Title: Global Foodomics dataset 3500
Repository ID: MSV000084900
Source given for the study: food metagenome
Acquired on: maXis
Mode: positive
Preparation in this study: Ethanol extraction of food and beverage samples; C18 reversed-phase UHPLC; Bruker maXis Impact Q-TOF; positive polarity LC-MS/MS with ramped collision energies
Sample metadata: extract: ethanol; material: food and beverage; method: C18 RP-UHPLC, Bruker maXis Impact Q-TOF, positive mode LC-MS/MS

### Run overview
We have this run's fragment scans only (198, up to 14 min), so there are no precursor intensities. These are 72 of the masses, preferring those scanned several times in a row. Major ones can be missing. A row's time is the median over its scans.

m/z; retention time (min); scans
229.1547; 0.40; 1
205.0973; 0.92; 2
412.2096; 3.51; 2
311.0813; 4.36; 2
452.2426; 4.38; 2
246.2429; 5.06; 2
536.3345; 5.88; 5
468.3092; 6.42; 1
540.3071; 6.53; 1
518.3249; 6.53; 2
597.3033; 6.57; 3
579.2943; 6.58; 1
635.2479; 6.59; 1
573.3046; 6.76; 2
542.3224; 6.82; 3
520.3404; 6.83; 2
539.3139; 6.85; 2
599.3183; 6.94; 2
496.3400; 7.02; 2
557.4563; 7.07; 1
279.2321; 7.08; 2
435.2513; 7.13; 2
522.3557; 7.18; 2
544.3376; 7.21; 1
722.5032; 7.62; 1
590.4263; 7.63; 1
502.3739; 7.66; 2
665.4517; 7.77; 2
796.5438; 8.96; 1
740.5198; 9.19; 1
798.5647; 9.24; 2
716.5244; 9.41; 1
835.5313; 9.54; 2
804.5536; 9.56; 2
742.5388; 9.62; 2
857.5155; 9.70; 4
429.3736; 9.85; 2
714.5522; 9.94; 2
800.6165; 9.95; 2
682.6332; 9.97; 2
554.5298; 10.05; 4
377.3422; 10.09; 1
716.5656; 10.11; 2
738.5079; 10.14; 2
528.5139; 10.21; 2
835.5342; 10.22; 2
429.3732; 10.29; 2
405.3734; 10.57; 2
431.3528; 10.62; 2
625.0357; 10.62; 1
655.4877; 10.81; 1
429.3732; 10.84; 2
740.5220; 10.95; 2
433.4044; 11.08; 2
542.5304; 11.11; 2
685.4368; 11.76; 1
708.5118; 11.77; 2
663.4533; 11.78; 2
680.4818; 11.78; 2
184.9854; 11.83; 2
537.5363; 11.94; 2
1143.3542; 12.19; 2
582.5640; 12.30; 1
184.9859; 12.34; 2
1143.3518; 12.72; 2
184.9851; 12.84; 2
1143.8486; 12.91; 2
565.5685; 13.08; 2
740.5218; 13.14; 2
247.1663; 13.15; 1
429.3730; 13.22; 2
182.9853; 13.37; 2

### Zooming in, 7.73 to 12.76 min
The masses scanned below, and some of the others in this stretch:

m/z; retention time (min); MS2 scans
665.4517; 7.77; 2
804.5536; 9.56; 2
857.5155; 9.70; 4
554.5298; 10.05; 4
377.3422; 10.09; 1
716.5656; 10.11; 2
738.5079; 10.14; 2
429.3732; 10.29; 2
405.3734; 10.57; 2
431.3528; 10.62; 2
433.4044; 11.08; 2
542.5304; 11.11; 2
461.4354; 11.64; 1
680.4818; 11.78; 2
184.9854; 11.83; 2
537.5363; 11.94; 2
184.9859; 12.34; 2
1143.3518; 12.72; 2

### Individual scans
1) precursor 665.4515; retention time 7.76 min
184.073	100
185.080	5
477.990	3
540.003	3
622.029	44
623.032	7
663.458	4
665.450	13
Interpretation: [M+H]+ of C33H65N2O9P; a weak lead is CCCCCCCCCCCCCCCC(=O)OCC(COP(=O)([O-])OCC[N+](C)(C)C)OC(=O)CCCCCCCC(N)=O or something close to it. (p = 0.52). Likely class: Glycerophospholipids. This scan alone may not settle the call.
Possible structures for C33H65N2O9P [M+H]+ (probability): CCCCCCCCCCCCCCCC(=O)OCC(COP(=O)([O-])OCC[N+](C)(C)C)OC(=O)CCCCCCCC(N)=O (0.35) | not listed (0.65)
Assigned peaks: 665.450 = precursor | 184.073 = C5H15NO4P+

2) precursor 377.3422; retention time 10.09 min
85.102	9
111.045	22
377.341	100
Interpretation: The ion is C25H45O2+. This scan alone may not settle the call.

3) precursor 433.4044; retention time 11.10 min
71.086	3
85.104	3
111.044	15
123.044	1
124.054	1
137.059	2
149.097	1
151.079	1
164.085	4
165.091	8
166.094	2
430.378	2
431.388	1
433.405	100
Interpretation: [M+H]+ of C29H52O2; probably 5-Tricosyl-1,3-benzenediol, CCCCCCCCCCCCCCCCCCCCCCCc1cc(O)cc(O)c1 or a near isomer. (p = 0.72). Likely class: Phenols.
Assigned peaks: 433.405 = precursor | 165.091 = C10H13O2+ | 149.097 = C10H13O+ | 123.044 = C7H7O2+ | 111.044 = C6H7O2+ | 71.086 = C5H11+

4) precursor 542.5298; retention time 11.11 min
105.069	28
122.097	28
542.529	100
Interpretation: The ion is C37H68NO+. (p = 0.98). Likely class: Fatty Acyls.
Assigned peaks: 542.529 = precursor | 122.097 = C8H12N+ | 105.069 = C8H9+

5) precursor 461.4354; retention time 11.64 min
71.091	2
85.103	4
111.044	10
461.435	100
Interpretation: Tentative composition C31H57O2+. (p = 0.74).
Assigned peaks: 461.435 = precursor | 111.044 = C6H7O2+

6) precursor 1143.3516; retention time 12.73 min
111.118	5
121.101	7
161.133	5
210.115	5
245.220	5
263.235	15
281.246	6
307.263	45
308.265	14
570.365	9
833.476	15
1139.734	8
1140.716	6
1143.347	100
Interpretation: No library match. Formula: undetermined. By mass alone: 161.133 C12H17+, 121.101 C9H13+.

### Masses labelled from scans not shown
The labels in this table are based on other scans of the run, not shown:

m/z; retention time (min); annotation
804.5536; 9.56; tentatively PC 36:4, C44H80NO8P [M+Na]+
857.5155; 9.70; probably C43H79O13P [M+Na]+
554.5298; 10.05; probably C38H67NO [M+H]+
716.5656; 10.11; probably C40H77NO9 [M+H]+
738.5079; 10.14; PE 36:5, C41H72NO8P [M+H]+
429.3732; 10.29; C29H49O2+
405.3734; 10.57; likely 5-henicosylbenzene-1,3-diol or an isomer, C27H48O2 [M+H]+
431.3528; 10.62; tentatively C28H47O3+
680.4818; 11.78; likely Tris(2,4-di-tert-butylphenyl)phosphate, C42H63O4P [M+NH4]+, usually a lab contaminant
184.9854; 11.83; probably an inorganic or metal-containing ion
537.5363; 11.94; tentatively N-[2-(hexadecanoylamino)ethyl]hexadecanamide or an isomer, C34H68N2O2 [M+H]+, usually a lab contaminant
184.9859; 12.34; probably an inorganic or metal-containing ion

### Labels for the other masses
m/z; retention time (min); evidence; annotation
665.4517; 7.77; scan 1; tentatively CCCCCCCCCCCCCCCC(=O)OCC(COP(=O)([O-])OCC[N+](C)(C)C)OC(=O)CCCCCCCC(N)=O or an isomer, C33H65N2O9P [M+H]+
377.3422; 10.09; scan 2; probably C25H45O2+
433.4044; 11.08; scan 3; likely 5-Tricosyl-1,3-benzenediol or an isomer, C29H52O2 [M+H]+
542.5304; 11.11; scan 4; C37H68NO+
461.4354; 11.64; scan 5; tentatively C31H57O2+
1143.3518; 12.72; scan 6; unknown